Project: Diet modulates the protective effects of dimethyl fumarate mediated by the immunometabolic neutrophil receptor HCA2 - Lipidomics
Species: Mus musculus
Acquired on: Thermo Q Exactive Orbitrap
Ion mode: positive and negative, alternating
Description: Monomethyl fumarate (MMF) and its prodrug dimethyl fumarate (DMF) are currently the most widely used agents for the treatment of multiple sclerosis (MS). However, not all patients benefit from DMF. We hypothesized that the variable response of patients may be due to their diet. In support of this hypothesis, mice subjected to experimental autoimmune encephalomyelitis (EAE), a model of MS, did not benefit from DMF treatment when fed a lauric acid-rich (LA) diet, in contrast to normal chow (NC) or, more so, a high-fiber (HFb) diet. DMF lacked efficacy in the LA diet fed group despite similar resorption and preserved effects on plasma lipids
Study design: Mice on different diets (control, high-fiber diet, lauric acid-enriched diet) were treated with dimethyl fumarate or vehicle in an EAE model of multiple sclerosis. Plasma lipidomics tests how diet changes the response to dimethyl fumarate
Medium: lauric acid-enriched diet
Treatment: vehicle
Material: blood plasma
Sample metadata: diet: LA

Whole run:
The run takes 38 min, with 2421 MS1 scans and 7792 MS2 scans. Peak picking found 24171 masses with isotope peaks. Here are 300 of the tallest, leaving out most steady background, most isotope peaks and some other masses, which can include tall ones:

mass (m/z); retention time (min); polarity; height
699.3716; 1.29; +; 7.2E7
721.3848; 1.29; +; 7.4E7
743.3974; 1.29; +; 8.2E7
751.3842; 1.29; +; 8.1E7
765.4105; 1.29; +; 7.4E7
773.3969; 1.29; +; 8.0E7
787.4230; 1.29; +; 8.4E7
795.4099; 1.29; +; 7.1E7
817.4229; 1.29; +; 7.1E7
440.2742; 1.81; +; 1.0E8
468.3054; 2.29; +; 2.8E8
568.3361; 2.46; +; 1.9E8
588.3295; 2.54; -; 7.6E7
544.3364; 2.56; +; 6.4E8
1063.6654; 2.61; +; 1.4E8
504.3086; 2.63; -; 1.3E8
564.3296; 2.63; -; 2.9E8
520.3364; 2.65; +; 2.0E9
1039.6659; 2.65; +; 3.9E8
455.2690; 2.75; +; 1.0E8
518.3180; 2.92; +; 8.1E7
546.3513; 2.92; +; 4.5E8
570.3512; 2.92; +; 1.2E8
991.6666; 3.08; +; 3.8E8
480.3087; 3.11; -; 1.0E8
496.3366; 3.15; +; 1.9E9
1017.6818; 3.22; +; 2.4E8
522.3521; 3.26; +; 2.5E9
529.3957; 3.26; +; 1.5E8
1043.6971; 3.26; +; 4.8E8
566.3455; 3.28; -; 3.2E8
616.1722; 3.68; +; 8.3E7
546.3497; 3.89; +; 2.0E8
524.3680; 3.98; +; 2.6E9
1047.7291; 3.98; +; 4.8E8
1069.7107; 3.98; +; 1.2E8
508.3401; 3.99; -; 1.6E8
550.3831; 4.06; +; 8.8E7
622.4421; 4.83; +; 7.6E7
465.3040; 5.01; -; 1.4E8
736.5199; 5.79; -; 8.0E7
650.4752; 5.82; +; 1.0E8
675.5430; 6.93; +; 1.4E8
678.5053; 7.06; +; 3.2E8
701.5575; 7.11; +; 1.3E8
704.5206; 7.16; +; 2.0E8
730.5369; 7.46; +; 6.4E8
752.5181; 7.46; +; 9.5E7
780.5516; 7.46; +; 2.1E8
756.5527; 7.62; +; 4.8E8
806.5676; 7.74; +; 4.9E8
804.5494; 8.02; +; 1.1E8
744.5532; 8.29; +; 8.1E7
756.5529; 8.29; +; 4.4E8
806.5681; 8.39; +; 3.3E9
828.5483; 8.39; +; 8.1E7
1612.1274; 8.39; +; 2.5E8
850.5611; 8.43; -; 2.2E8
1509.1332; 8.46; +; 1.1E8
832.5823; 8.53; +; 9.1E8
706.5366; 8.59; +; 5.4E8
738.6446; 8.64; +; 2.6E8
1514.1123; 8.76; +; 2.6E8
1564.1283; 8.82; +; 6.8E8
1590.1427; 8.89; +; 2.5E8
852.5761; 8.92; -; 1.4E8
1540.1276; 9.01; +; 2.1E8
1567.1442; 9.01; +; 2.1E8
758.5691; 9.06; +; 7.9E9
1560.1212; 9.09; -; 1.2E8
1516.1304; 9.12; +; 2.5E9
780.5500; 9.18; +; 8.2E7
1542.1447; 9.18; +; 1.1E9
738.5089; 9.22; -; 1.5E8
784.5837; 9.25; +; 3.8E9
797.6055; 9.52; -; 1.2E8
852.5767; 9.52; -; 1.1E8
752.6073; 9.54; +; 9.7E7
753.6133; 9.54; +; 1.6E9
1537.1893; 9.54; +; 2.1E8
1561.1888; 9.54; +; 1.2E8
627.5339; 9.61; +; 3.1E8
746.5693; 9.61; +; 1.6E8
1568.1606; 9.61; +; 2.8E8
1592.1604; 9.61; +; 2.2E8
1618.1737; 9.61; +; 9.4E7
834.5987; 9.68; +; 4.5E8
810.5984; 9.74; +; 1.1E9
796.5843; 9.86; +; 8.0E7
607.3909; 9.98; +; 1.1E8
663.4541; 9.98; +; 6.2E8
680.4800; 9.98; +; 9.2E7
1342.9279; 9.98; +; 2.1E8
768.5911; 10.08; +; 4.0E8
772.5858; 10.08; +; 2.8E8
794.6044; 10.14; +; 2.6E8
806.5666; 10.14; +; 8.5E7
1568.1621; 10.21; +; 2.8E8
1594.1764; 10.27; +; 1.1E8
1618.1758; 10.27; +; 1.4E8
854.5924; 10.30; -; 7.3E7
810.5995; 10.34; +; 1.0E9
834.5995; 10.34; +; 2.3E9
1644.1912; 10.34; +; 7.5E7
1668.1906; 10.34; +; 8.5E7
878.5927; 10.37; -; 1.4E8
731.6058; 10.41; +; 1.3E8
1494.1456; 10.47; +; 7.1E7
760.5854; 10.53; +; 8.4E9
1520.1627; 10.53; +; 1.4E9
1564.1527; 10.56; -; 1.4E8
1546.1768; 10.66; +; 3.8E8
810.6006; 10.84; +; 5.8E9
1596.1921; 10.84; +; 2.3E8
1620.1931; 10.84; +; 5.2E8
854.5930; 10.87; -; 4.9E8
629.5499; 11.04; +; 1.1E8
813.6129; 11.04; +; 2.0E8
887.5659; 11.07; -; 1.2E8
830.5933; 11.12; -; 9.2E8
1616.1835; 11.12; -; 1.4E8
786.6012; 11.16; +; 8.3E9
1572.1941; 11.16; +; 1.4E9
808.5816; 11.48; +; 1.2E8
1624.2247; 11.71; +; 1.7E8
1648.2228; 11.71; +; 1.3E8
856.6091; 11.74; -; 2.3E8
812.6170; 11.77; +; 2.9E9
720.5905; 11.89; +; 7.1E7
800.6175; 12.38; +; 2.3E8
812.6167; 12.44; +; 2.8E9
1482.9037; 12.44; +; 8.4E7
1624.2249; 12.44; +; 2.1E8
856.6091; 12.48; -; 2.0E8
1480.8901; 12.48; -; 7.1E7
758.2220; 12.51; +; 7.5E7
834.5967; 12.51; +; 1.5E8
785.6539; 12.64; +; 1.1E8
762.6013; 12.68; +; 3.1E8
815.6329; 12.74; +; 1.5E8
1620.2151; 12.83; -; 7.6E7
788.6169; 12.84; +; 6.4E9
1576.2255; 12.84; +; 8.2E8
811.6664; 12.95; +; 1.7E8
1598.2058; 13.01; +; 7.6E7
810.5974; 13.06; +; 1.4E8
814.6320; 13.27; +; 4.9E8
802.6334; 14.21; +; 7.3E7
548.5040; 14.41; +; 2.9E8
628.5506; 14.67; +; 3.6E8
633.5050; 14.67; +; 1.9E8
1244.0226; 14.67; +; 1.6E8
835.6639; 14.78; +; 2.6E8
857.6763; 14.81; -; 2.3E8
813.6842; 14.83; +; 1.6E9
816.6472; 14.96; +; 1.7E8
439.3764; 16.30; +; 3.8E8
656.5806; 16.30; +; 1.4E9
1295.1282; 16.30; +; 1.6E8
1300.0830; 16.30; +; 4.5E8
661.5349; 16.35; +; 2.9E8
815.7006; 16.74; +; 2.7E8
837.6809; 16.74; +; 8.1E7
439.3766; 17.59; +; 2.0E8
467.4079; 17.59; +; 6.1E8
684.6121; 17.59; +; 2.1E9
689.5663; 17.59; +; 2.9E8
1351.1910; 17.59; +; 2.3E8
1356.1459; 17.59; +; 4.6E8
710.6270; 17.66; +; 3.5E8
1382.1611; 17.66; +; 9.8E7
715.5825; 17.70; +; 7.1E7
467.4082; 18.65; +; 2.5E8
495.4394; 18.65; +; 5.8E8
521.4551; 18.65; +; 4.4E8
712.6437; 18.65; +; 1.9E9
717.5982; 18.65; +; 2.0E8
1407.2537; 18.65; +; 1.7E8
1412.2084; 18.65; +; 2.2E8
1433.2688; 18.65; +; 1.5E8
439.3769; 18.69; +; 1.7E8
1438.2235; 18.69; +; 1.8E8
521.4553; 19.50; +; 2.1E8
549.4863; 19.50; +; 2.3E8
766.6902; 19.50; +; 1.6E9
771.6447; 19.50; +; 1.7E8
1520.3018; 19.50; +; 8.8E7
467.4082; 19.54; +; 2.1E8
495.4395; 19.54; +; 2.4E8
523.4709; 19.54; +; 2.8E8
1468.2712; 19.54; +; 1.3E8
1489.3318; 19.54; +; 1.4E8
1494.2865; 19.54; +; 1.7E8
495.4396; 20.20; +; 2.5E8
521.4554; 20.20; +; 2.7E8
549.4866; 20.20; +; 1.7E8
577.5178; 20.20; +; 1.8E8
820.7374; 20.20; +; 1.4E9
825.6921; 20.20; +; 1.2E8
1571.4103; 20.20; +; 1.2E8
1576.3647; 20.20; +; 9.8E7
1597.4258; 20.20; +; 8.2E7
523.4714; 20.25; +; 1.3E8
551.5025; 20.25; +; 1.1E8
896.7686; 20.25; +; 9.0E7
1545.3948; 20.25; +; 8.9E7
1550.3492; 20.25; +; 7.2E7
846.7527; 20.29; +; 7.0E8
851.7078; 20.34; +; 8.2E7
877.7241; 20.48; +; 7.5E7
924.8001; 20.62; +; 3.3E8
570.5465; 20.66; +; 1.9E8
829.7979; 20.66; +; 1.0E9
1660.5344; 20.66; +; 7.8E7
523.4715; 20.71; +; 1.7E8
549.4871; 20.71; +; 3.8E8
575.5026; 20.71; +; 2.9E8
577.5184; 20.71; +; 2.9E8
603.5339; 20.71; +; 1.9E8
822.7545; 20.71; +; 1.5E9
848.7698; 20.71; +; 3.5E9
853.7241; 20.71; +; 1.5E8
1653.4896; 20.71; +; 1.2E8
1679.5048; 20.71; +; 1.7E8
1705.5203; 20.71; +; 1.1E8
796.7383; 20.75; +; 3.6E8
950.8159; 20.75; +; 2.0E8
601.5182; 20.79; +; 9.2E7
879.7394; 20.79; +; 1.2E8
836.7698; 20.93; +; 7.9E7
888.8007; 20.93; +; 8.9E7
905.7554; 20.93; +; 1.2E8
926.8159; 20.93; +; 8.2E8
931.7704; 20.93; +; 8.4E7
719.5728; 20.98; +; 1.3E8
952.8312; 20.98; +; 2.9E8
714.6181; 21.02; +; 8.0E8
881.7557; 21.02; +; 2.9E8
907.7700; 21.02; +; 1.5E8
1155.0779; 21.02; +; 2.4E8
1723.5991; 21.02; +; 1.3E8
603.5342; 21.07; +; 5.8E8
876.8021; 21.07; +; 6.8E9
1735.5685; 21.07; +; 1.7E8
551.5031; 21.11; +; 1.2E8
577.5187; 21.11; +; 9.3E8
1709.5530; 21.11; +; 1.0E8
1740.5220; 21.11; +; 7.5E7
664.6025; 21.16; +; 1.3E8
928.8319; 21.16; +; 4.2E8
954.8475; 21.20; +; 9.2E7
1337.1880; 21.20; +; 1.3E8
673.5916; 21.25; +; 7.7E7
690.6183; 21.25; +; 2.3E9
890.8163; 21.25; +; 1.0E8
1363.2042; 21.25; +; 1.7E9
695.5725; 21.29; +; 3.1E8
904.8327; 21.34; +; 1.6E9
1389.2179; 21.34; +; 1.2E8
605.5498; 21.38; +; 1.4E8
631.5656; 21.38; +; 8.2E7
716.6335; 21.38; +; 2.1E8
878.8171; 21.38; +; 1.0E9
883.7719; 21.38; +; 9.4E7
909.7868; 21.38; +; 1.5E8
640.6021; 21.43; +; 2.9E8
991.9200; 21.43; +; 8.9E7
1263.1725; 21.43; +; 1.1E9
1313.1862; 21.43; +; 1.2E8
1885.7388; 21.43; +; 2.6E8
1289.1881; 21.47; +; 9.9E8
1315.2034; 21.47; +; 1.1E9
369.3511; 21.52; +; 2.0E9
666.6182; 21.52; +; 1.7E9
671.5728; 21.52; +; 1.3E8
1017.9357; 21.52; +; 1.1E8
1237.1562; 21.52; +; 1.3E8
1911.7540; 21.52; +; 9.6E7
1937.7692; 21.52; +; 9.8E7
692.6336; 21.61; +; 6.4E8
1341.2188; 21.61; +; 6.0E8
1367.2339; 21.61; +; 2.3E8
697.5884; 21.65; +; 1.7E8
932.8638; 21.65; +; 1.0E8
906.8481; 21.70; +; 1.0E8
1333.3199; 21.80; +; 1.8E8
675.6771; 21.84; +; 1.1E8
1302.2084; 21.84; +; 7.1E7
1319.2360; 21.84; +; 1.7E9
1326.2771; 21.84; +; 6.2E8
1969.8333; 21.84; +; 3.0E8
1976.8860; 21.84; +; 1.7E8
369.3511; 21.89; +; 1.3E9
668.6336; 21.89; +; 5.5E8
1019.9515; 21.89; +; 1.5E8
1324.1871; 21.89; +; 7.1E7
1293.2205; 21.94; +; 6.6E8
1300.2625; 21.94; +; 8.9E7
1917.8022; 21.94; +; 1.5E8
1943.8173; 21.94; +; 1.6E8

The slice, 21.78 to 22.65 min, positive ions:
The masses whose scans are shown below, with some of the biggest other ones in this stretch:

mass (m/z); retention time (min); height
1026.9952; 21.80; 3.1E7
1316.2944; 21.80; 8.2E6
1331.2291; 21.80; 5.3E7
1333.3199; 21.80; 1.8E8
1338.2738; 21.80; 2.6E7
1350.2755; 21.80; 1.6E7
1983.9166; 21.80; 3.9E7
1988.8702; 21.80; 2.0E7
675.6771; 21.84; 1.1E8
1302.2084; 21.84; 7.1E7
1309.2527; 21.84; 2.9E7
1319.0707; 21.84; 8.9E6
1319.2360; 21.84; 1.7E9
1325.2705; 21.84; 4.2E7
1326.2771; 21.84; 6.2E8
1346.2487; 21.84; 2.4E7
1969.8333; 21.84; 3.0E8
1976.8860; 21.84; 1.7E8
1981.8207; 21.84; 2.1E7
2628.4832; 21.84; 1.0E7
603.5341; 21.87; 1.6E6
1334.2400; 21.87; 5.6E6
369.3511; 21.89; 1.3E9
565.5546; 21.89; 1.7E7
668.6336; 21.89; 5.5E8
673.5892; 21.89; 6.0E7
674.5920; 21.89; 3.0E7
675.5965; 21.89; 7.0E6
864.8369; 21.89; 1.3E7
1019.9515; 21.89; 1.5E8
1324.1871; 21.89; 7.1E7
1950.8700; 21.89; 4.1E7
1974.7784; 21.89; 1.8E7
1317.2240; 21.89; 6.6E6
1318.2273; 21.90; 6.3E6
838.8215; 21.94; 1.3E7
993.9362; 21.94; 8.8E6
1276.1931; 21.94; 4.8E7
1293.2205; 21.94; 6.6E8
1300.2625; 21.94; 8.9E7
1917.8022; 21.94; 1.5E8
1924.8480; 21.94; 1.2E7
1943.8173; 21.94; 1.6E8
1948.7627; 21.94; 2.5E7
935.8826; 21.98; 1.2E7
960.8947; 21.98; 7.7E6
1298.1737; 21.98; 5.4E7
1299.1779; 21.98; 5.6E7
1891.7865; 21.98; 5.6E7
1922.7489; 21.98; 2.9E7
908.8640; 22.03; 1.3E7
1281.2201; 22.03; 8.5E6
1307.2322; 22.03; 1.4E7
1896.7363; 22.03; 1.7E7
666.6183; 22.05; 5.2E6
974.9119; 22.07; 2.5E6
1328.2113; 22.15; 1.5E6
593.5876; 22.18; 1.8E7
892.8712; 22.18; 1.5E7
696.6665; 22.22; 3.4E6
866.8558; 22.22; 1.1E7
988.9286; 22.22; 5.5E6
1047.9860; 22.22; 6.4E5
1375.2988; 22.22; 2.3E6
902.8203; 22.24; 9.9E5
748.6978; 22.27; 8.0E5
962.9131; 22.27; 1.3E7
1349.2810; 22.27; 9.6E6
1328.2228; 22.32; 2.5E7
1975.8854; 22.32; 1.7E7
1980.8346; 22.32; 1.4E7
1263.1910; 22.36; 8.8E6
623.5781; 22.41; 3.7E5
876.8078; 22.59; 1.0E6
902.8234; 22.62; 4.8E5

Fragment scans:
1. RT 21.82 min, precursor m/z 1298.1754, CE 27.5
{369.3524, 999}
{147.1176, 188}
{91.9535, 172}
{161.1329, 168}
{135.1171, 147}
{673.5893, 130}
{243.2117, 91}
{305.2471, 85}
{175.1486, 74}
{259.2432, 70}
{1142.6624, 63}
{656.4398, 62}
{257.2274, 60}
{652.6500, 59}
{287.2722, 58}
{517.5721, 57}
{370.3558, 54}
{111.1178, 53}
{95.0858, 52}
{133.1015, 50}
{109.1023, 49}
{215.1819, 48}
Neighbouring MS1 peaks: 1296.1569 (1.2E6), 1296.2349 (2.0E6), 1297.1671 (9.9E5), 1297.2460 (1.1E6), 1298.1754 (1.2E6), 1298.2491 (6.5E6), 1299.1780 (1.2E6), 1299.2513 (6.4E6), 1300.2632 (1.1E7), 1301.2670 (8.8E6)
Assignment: A weak lead: CE 18:2, C45H76O2, [2M+H]+. Another ion of the same compound would help confirm this. Estimated probability 0.50. The spectrum may be mixed.
Annotated peaks: 517.5721: C37H73+; 369.3524: C27H45+; 305.2471: C20H33O2+; 287.2722: C21H35+; 259.2432: C19H31+; 257.2274: C19H29+; 243.2117: C18H27+; 215.1819: C16H23+; 175.1486: C13H19+; 161.1329: C12H17+; 147.1176: C11H15+; 135.1171: C10H15+; 133.1015: C10H13+; 111.1178: C8H15+; 109.1023: C8H13+; 95.0858: C7H11+

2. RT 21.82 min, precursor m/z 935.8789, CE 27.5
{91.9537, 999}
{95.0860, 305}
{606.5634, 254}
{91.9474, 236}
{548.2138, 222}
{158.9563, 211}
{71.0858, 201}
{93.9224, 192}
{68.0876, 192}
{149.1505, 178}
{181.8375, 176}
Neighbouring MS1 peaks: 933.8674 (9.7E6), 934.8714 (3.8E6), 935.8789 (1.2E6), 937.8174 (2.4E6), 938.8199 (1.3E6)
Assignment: Tentative composition C58H115N2O6+. Another ion of the same compound would help confirm this. Some main peaks are unassigned, so the spectrum may be mixed.

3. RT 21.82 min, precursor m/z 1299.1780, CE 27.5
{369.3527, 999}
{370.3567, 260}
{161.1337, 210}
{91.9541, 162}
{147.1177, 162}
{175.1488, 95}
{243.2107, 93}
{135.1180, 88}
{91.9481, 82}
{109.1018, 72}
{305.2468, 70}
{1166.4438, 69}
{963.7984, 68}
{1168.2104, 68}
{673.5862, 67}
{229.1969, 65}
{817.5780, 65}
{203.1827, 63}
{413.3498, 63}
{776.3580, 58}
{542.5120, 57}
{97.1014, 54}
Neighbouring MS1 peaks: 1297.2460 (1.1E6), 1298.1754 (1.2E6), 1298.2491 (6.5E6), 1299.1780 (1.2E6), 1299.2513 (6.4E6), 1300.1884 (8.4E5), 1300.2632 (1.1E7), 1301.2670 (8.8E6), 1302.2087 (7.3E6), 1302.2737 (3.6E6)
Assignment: Fragments with one fitting formula: 161.1337 C12H17+, 147.1177 C11H15+, 135.1180 C10H15+, 109.1018 C8H13+, 97.1014 C7H13+. The spectrum may be mixed.

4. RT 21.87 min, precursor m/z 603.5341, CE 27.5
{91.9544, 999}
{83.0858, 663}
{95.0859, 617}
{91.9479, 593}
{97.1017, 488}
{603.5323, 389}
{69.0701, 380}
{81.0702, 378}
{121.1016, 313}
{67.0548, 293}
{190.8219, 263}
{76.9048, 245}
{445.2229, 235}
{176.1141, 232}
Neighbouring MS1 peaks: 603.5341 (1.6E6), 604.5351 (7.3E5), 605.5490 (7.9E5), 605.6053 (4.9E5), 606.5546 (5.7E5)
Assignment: Tentative composition C39H71O4+. Estimated probability 0.64.
Annotated peaks: 603.5323: C39H71O4+ precursor; 121.1016: C9H13+; 97.1017: C7H13+; 95.0859: C7H11+; 83.0858: C6H11+; 81.0702: C6H9+; 69.0701: C5H9+; 67.0548: C5H7+

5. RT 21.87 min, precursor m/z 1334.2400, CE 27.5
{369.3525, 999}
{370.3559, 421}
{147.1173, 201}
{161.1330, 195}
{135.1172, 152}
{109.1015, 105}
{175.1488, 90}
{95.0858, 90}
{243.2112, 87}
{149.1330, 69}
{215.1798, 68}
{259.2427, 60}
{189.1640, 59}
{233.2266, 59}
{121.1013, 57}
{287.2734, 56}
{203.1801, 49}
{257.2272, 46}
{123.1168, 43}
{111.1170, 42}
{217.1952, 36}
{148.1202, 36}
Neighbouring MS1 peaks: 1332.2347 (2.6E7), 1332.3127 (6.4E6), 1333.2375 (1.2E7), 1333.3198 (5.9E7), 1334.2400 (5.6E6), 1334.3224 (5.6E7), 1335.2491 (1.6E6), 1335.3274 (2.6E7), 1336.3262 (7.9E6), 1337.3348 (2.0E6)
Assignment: Fragments with one fitting formula: 161.1330 C12H17+, 149.1330 C11H17+, 147.1173 C11H15+, 135.1172 C10H15+, 109.1015 C8H13+, 95.0858 C7H11+. The spectrum may be mixed.

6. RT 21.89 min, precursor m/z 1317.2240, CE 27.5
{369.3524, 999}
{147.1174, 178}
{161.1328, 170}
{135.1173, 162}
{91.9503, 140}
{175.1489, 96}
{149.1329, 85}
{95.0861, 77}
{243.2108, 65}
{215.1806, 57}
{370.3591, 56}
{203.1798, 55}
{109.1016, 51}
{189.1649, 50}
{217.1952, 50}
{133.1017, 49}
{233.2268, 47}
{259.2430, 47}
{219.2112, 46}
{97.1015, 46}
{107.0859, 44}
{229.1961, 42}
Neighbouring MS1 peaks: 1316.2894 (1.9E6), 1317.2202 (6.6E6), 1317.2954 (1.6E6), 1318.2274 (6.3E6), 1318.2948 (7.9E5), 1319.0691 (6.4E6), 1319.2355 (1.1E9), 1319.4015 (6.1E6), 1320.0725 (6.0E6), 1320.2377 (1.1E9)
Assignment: Fragments with one fitting formula: 149.1329 C11H17+, 147.1174 C11H15+, 135.1173 C10H15+, 109.1016 C8H13+, 95.0861 C7H11+.

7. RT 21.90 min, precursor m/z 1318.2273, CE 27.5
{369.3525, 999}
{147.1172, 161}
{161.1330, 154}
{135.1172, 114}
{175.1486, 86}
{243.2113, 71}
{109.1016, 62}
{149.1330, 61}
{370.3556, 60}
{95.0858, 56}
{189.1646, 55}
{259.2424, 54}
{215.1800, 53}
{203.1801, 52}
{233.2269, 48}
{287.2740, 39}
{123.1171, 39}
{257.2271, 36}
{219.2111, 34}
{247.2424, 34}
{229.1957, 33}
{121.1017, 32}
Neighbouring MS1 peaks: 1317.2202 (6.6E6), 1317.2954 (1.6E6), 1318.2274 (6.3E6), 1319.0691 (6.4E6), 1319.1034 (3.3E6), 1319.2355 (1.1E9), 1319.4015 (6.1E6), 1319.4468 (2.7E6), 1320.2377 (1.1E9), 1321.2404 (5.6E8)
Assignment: Fragments with one fitting formula: 161.1330 C12H17+, 149.1330 C11H17+, 147.1172 C11H15+, 135.1172 C10H15+, 109.1016 C8H13+, 95.0858 C7H11+.

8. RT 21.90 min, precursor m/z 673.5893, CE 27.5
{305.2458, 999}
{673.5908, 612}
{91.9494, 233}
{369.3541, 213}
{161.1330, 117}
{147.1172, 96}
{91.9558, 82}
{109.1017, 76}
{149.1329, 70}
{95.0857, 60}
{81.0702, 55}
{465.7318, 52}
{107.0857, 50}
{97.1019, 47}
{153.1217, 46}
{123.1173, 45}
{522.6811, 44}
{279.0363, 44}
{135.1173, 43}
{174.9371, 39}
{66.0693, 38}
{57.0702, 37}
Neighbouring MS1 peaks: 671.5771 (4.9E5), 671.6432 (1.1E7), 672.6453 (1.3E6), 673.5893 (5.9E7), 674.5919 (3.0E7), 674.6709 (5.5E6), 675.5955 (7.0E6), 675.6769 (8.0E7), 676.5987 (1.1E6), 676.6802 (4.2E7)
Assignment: Likely formula C45H78O2 ([M+Na]+, ion C45H78NaO2+). Estimated probability 0.77. Likely class: Steroids and steroid derivatives.
Annotated peaks: 673.5908: C45H78NaO2+ precursor; 369.3541: C27H45+; 161.1330: C12H17+; 149.1329: C11H17+; 147.1172: C11H15+; 135.1173: C10H15+; 123.1173: C9H15+; 109.1017: C8H13+; 107.0857: C8H11+; 97.1019: C7H13+; 95.0857: C7H11+; 81.0702: C6H9+

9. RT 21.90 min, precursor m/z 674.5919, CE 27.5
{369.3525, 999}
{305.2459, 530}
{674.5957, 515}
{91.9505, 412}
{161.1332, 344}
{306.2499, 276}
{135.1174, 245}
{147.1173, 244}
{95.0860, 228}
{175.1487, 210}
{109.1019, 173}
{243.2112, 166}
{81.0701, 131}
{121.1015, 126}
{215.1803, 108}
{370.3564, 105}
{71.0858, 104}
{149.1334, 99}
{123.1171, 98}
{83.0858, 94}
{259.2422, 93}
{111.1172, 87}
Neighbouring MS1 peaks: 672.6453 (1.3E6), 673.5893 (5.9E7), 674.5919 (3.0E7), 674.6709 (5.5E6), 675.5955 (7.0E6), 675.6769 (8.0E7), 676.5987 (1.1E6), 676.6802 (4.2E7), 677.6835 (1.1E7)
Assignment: Probably CE 18:1, C45H78O2, as [M+Na]+. What was isolated is the M+1 isotope of that ion. Estimated probability 0.76.

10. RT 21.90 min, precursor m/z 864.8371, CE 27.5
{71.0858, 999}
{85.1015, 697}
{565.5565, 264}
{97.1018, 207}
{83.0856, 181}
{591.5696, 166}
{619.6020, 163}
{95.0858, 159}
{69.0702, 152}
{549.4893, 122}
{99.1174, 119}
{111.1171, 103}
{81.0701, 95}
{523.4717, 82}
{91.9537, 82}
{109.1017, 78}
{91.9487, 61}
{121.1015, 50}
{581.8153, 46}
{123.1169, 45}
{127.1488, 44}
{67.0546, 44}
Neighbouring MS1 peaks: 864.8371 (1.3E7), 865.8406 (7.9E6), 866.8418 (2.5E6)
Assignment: Tentative composition C55H110NO5+.
Annotated peaks: 619.6020: C41H79O3+; 591.5696: C39H75O3+; 565.5565: C37H73O3+; 523.4717: C33H63O4+; 127.1488: C9H19+; 123.1169: C9H15+; 121.1015: C9H13+; 111.1171: C8H15+; 109.1017: C8H13+; 99.1174: C7H15+; 97.1018: C7H13+; 95.0858: C7H11+; 85.1015: C6H13+; 83.0856: C6H11+; 81.0701: C6H9+; 71.0858: C5H11+; 69.0702: C5H9+; 67.0546: C5H7+

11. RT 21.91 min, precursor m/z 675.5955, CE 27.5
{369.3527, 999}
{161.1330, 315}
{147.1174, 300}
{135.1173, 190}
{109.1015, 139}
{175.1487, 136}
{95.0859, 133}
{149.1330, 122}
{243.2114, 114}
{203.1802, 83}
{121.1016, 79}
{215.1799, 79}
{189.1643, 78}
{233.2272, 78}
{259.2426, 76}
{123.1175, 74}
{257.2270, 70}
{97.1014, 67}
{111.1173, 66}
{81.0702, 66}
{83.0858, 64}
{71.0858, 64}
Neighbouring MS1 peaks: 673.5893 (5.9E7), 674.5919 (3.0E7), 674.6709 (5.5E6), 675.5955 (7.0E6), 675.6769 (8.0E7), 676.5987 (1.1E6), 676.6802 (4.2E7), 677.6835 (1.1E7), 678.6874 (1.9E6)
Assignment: Probably CE 18:1, C45H78O2, as [M+Na]+. What was isolated is the M+2 isotope of that ion. Estimated probability 0.72. The spectrum may be mixed.

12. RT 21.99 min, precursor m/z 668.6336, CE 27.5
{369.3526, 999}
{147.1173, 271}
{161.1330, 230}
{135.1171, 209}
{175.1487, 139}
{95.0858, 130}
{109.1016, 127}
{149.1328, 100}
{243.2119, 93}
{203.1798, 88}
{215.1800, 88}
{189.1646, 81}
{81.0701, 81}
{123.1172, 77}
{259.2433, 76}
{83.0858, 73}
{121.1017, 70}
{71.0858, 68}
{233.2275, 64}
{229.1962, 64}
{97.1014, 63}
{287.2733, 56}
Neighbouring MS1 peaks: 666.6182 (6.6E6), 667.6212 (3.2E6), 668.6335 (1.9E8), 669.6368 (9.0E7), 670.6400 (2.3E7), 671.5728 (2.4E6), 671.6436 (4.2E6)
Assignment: Elutes with scan 8, and the two masses fit one molecule, C45H78O2, as [M+Na]+ there and [M+NH4]+ here. Lipid: CE 18:1 (C45H78O2, [M+NH4]+).
Annotated peaks: 369.3526: C27H45+; 287.2733: C21H35+; 259.2433: C19H31+; 243.2119: C18H27+; 233.2275: C17H29+; 229.1962: C17H25+; 215.1800: C16H23+; 203.1798: C15H23+; 189.1646: C14H21+; 175.1487: C13H19+; 161.1330: C12H17+; 149.1328: C11H17+; 147.1173: C11H15+; 135.1171: C10H15+; 123.1172: C9H15+; 121.1017: C9H13+; 109.1016: C8H13+; 97.1014: C7H13+; 95.0858: C7H11+; 83.0858: C6H11+; 81.0701: C6H9+; 71.0858: C5H11+

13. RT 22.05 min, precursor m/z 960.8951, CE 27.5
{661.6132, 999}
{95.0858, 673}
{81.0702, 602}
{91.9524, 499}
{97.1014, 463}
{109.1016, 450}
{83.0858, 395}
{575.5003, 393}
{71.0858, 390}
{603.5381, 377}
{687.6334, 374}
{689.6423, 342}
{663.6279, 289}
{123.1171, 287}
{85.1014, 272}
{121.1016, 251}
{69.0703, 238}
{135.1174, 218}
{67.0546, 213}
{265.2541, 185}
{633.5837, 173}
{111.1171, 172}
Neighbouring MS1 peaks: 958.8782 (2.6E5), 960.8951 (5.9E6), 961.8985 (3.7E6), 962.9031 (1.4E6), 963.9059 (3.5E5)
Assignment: triacylglycerol; TG 58:2; C61H114O6; [M+NH4]+.
Annotated peaks: 689.6423: C45H85O4+; 687.6334: C45H83O4+; 663.6279: C43H83O4+; 661.6132: C43H81O4+; 633.5837: C41H77O4+; 603.5381: C39H71O4+; 575.5003: C37H67O4+; 265.2541: C18H33O+; 135.1174: C10H15+; 123.1171: C9H15+; 121.1016: C9H13+; 111.1171: C8H15+; 109.1016: C8H13+; 97.1014: C7H13+; 95.0858: C7H11+; 85.1014: C6H13+; 83.0858: C6H11+; 81.0702: C6H9+; 71.0858: C5H11+; 69.0703: C5H9+; 67.0546: C5H7+

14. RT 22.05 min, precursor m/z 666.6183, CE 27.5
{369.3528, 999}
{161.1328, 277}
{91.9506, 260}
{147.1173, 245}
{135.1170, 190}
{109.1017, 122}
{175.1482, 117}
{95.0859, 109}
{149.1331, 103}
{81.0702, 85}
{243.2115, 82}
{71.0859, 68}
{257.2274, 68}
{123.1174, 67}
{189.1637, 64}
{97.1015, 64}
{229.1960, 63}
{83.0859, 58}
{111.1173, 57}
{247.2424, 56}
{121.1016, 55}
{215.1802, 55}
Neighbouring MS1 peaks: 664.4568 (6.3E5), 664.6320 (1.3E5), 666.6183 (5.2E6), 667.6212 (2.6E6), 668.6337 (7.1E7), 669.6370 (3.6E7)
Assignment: Lipid: CE 18:2 (C45H76O2, [M+NH4]+).
Annotated peaks: 369.3528: C27H45+; 257.2274: C19H29+; 247.2424: C18H31+; 243.2115: C18H27+; 229.1960: C17H25+; 215.1802: C16H23+; 189.1637: C14H21+; 175.1482: C13H19+; 161.1328: C12H17+; 149.1331: C11H17+; 147.1173: C11H15+; 135.1170: C10H15+; 123.1174: C9H15+; 121.1016: C9H13+; 111.1173: C8H15+; 109.1017: C8H13+; 97.1015: C7H13+; 95.0859: C7H11+; 83.0859: C6H11+; 81.0702: C6H9+; 71.0859: C5H11+

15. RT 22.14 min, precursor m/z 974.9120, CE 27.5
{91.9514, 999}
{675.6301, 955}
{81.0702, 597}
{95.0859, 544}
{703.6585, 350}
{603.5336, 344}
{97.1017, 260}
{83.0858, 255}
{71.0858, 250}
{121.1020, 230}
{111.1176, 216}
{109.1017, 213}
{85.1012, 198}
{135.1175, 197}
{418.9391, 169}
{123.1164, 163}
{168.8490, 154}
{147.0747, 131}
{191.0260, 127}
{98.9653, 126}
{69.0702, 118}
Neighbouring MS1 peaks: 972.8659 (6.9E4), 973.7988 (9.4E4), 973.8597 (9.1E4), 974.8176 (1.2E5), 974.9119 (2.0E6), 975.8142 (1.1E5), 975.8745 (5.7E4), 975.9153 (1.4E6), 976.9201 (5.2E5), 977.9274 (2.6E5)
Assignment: Lipid: TG 59:2 (C62H116O6, [M+NH4]+).
Annotated peaks: 703.6585: C46H87O4+; 675.6301: C44H83O4+; 603.5336: C39H71O4+; 135.1175: C10H15+; 123.1164: C9H15+; 121.1020: C9H13+; 111.1176: C8H15+; 109.1017: C8H13+; 97.1017: C7H13+; 95.0859: C7H11+; 85.1012: C6H13+; 83.0858: C6H11+; 81.0702: C6H9+; 71.0858: C5H11+; 69.0702: C5H9+

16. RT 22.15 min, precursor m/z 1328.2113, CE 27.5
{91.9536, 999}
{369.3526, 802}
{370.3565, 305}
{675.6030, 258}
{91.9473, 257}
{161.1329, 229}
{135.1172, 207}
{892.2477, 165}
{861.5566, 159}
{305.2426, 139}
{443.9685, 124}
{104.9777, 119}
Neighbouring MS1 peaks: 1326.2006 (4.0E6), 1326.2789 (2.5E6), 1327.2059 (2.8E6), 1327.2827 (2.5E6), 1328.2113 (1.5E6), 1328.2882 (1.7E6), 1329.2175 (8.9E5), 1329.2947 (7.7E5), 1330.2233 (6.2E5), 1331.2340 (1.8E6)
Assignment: Fragments with one fitting formula: 161.1329 C12H17+, 135.1172 C10H15+. The spectrum may be mixed.

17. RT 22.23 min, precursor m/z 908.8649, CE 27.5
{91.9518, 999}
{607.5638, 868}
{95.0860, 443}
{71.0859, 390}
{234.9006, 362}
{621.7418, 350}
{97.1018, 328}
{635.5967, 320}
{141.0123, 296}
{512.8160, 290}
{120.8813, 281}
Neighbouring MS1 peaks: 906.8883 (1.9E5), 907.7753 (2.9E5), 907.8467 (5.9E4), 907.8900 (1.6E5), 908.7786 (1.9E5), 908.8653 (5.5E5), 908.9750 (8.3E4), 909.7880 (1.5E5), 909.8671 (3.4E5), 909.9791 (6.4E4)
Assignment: [M+NH4]+ of TG 54:0, C57H110O6 (rule-based lipid annotation).
Annotated peaks: 635.5967: C41H79O4+; 607.5638: C39H75O4+; 97.1018: C7H13+; 95.0860: C7H11+; 71.0859: C5H11+

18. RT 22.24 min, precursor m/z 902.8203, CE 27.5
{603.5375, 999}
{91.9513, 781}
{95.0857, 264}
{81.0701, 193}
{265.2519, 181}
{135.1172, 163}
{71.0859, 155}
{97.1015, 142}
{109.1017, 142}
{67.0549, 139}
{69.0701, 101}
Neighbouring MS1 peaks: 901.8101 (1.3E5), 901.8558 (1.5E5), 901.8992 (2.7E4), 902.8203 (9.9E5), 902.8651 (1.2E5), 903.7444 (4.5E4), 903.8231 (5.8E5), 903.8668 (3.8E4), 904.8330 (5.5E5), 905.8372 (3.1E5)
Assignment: Level 3: TG 54:3 | C57H104O6 | [M+NH4]+.
Annotated peaks: 603.5375: C39H71O4+; 265.2519: C18H33O+; 135.1172: C10H15+; 109.1017: C8H13+; 97.1015: C7H13+; 95.0857: C7H11+; 81.0701: C6H9+; 71.0859: C5H11+; 69.0701: C5H9+; 67.0549: C5H7+

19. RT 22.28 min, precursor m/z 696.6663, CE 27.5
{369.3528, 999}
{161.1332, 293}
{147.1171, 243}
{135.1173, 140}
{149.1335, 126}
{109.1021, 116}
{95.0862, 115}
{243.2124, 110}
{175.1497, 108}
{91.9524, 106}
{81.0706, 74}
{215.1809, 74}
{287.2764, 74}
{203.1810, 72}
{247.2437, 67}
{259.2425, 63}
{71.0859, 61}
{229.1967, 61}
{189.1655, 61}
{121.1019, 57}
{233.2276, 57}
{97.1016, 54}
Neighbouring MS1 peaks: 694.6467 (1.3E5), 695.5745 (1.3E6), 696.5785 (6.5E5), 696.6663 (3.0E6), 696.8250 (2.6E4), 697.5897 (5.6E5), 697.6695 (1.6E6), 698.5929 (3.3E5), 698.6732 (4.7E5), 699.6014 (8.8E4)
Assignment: Fragments are those of a cholesteryl ester. Mass fits CE 20:1, C47H82O2, as [M+NH4]+.
Annotated peaks: 369.3528: C27H45+; 287.2764: C21H35+; 259.2425: C19H31+; 247.2437: C18H31+; 243.2124: C18H27+; 233.2276: C17H29+; 229.1967: C17H25+; 215.1809: C16H23+; 203.1810: C15H23+; 189.1655: C14H21+; 175.1497: C13H19+; 161.1332: C12H17+; 149.1335: C11H17+; 147.1171: C11H15+; 135.1173: C10H15+; 121.1019: C9H13+; 109.1021: C8H13+; 97.1016: C7H13+; 95.0862: C7H11+; 81.0706: C6H9+; 71.0859: C5H11+

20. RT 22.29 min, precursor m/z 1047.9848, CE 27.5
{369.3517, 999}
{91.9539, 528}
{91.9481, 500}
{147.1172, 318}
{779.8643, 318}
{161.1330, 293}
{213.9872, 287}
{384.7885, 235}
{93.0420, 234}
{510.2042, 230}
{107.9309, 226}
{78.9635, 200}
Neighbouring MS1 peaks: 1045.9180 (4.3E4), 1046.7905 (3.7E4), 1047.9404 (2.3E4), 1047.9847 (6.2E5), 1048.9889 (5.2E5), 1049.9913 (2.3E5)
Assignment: Fragments with one fitting formula: 161.1330 C12H17+, 147.1172 C11H15+.

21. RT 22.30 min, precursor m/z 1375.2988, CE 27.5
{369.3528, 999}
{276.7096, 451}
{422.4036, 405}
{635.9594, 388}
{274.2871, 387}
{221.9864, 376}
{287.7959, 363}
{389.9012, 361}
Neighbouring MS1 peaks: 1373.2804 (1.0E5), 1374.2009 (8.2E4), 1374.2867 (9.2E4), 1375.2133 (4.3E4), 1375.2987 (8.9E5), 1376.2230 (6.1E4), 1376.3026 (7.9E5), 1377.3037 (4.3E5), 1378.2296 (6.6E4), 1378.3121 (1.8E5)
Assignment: Elutes with scan 19, and the two masses fit one molecule, C47H82O2, as [M+NH4]+ there and [2M+NH4]+ here. So this ion is probably C94H168NO4+.

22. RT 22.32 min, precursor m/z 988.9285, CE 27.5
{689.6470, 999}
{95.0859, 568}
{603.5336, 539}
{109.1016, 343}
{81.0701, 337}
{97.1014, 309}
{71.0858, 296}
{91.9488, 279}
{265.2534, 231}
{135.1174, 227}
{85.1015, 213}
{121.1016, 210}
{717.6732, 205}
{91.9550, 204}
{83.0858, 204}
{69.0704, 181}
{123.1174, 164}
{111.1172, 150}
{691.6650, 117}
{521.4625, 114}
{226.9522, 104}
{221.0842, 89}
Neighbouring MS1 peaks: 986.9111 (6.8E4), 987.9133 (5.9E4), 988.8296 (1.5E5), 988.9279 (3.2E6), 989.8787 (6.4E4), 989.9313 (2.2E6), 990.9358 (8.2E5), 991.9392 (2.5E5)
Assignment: triacylglycerol; TG 60:2; C63H118O6; [M+NH4]+.
Annotated peaks: 717.6732: C47H89O4+; 691.6650: C45H87O4+; 689.6470: C45H85O4+; 603.5336: C39H71O4+; 265.2534: C18H33O+; 135.1174: C10H15+; 123.1174: C9H15+; 121.1016: C9H13+; 111.1172: C8H15+; 109.1016: C8H13+; 97.1014: C7H13+; 95.0859: C7H11+; 85.1015: C6H13+; 83.0858: C6H11+; 81.0701: C6H9+; 71.0858: C5H11+; 69.0704: C5H9+

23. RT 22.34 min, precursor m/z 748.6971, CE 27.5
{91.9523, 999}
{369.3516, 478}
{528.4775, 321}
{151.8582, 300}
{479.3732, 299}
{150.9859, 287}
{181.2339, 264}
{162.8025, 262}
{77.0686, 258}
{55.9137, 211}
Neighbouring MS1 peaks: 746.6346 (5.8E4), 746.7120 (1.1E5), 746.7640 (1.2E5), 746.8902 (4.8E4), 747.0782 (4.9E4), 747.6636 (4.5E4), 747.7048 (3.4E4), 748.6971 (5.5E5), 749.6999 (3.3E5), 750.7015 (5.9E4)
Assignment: Tentative composition C51H90NO2+. Some main peaks are unassigned, so the spectrum may be mixed.

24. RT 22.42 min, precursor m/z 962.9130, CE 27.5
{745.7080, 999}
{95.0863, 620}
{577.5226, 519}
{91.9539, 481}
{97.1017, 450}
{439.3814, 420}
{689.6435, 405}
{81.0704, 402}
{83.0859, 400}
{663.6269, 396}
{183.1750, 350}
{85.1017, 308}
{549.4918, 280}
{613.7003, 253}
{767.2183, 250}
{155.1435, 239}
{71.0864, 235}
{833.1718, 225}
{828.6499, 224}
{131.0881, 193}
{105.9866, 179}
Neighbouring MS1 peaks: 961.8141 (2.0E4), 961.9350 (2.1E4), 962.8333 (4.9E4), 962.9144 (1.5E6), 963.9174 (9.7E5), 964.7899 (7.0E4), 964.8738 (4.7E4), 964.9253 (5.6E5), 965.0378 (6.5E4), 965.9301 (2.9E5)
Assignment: [M+NH4]+ of TG 58:1, C61H116O6 (rule-based lipid annotation).
Annotated peaks: 745.7080: C49H93O4+; 689.6435: C45H85O4+; 663.6269: C43H83O4+; 577.5226: C37H69O4+; 549.4918: C35H65O4+; 439.3814: C27H51O4+; 183.1750: C12H23O+; 155.1435: C10H19O+; 97.1017: C7H13+; 95.0863: C7H11+; 85.1017: C6H13+; 83.0859: C6H11+; 81.0704: C6H9+; 71.0864: C5H11+

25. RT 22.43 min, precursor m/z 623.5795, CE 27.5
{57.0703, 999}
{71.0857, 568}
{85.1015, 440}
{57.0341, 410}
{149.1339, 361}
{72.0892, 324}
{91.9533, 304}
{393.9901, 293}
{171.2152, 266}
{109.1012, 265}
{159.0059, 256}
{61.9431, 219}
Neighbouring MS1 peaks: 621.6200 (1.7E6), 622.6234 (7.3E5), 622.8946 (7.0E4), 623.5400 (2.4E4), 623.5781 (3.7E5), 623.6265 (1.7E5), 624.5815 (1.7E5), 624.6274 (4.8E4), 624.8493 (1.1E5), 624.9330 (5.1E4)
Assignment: Ranked ion formulas (unconfirmed): C43H75O2+, score 0.31. Fragments with one fitting formula: 149.1339 C11H17+, 85.1015 C6H13+, 71.0857 C5H11+, 57.0703 C4H9+, 57.0341 C3H5O+.

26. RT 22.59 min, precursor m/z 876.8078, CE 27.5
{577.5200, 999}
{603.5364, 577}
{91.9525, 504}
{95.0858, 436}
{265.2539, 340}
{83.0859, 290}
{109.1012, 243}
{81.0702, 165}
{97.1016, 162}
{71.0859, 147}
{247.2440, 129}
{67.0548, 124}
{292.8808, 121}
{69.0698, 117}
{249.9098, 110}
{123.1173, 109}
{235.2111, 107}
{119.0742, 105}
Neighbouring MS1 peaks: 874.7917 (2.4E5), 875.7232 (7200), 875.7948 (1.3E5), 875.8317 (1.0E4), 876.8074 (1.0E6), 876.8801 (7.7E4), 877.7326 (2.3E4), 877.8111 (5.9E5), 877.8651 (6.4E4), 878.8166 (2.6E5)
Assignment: Tentative composition C55H106NO6+.
Annotated peaks: 603.5364: C39H71O4+; 577.5200: C37H69O4+; 265.2539: C18H33O+; 247.2440: C18H31+; 123.1173: C9H15+; 109.1012: C8H13+; 97.1016: C7H13+; 95.0858: C7H11+; 83.0859: C6H11+; 81.0702: C6H9+; 71.0859: C5H11+; 69.0698: C5H9+; 67.0548: C5H7+

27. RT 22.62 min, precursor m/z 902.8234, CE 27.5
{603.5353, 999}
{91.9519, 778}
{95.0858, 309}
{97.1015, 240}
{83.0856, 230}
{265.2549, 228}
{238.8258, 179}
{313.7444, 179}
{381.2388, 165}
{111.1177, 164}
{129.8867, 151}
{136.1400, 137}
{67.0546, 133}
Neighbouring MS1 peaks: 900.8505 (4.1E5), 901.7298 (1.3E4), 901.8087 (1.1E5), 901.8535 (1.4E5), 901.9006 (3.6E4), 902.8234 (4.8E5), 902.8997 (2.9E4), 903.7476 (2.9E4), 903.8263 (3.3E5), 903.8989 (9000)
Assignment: Likely formula C57H104O6 ([M+NH4]+, ion C57H108NO6+). Estimated probability 0.96. Likely class: Glycerolipids.
Annotated peaks: 603.5353: C39H71O4+; 265.2549: C18H33O+; 111.1177: C8H15+; 97.1015: C7H13+; 95.0858: C7H11+; 83.0856: C6H11+; 67.0546: C5H7+

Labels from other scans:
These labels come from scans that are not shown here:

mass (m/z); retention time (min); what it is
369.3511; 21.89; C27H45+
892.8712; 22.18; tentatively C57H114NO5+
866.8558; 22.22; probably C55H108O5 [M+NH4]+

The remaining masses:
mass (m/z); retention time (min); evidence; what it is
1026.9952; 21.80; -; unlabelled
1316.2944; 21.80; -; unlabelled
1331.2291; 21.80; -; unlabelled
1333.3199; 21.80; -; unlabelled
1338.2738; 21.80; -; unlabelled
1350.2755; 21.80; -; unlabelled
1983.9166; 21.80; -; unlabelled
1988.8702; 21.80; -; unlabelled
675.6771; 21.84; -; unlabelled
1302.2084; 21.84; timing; probably [2M+H]+ of the molecule that gives 668.6336 (CE 18:1)
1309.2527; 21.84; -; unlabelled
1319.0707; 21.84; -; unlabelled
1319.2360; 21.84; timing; probably [2M+NH4]+ of the molecule that gives 668.6336 (CE 18:1)
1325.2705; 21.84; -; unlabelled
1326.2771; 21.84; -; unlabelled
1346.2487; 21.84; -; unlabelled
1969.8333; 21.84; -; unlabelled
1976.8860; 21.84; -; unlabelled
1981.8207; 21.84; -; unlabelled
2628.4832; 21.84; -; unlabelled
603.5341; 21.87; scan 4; tentatively C39H71O4+
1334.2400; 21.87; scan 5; unlabelled
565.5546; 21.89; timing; probably an in-source fragment of the molecule that gives 864.8369 (tentatively C55H110NO5+)
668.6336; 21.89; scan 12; CE 18:1, C45H78O2 [M+NH4]+
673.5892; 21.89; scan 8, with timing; probably [M+Na]+ of the molecule that gives 668.6336 (CE 18:1)
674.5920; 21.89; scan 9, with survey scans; probably an isotope peak of 673.5892
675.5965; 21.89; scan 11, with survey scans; probably an isotope peak of 673.5892
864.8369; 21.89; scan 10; tentatively C55H110NO5+
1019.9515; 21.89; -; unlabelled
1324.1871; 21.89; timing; probably [2M+Na]+ of the molecule that gives 668.6336 (CE 18:1)
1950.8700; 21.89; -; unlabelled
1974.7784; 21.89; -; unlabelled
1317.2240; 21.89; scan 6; unlabelled
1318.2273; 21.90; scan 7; unlabelled
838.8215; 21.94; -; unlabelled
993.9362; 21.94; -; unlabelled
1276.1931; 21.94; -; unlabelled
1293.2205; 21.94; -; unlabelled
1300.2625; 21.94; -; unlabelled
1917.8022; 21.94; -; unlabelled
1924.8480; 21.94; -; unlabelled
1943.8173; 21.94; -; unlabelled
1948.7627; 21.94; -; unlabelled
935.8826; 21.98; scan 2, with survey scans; probably an isotope peak of 934.8792, and not the ion that its scan alone suggests
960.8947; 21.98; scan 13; TG 58:2, C61H114O6 [M+NH4]+
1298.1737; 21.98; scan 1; tentatively CE 18:2, C45H76O2 [2M+H]+ (the spectrum may be mixed)
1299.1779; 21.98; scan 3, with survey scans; probably an isotope peak of 1298.1737
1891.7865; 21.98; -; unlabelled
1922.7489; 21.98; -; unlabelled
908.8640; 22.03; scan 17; TG 54:0, C57H110O6 [M+NH4]+
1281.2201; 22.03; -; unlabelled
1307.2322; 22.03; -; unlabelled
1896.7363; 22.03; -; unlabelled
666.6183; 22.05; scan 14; CE 18:2, C45H76O2 [M+NH4]+
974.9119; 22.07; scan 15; TG 59:2, C62H116O6 [M+NH4]+
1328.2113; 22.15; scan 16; unlabelled
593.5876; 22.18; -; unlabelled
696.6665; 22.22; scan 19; CE 20:1, C47H82O2 [M+NH4]+
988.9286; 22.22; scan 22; TG 60:2, C63H118O6 [M+NH4]+
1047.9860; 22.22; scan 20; unlabelled
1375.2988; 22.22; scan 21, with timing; probably [2M+NH4]+ of the molecule that gives 696.6665 (CE 20:1)
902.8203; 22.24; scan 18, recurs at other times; TG 54:3, C57H104O6 [M+NH4]+ (perhaps background, or a peak's tail)
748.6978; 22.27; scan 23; tentatively C51H90NO2+ (the spectrum may be mixed)
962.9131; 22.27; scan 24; TG 58:1, C61H116O6 [M+NH4]+
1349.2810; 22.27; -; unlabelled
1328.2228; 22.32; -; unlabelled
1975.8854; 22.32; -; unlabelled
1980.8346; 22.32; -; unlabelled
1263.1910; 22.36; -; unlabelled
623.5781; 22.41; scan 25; unlabelled
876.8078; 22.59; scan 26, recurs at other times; tentatively C55H106NO6+ (perhaps background, or a peak's tail)
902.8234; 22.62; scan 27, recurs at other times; probably C57H104O6 [M+NH4]+ (perhaps background, or a peak's tail)

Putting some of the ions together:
- At 21.89 min, 5 masses probably come from one molecule, CE 18:1 (C45H78O2): 668.6336 [M+NH4]+, 673.5892 [M+Na]+, 1302.2084 [2M+H]+, 1324.1871 [2M+Na]+ and 1319.2360 [2M+NH4]+.
- At 22.22 min, 2 masses probably come from one molecule, CE 20:1 (C47H82O2): 696.6665 [M+NH4]+ and 1375.2988 [2M+NH4]+.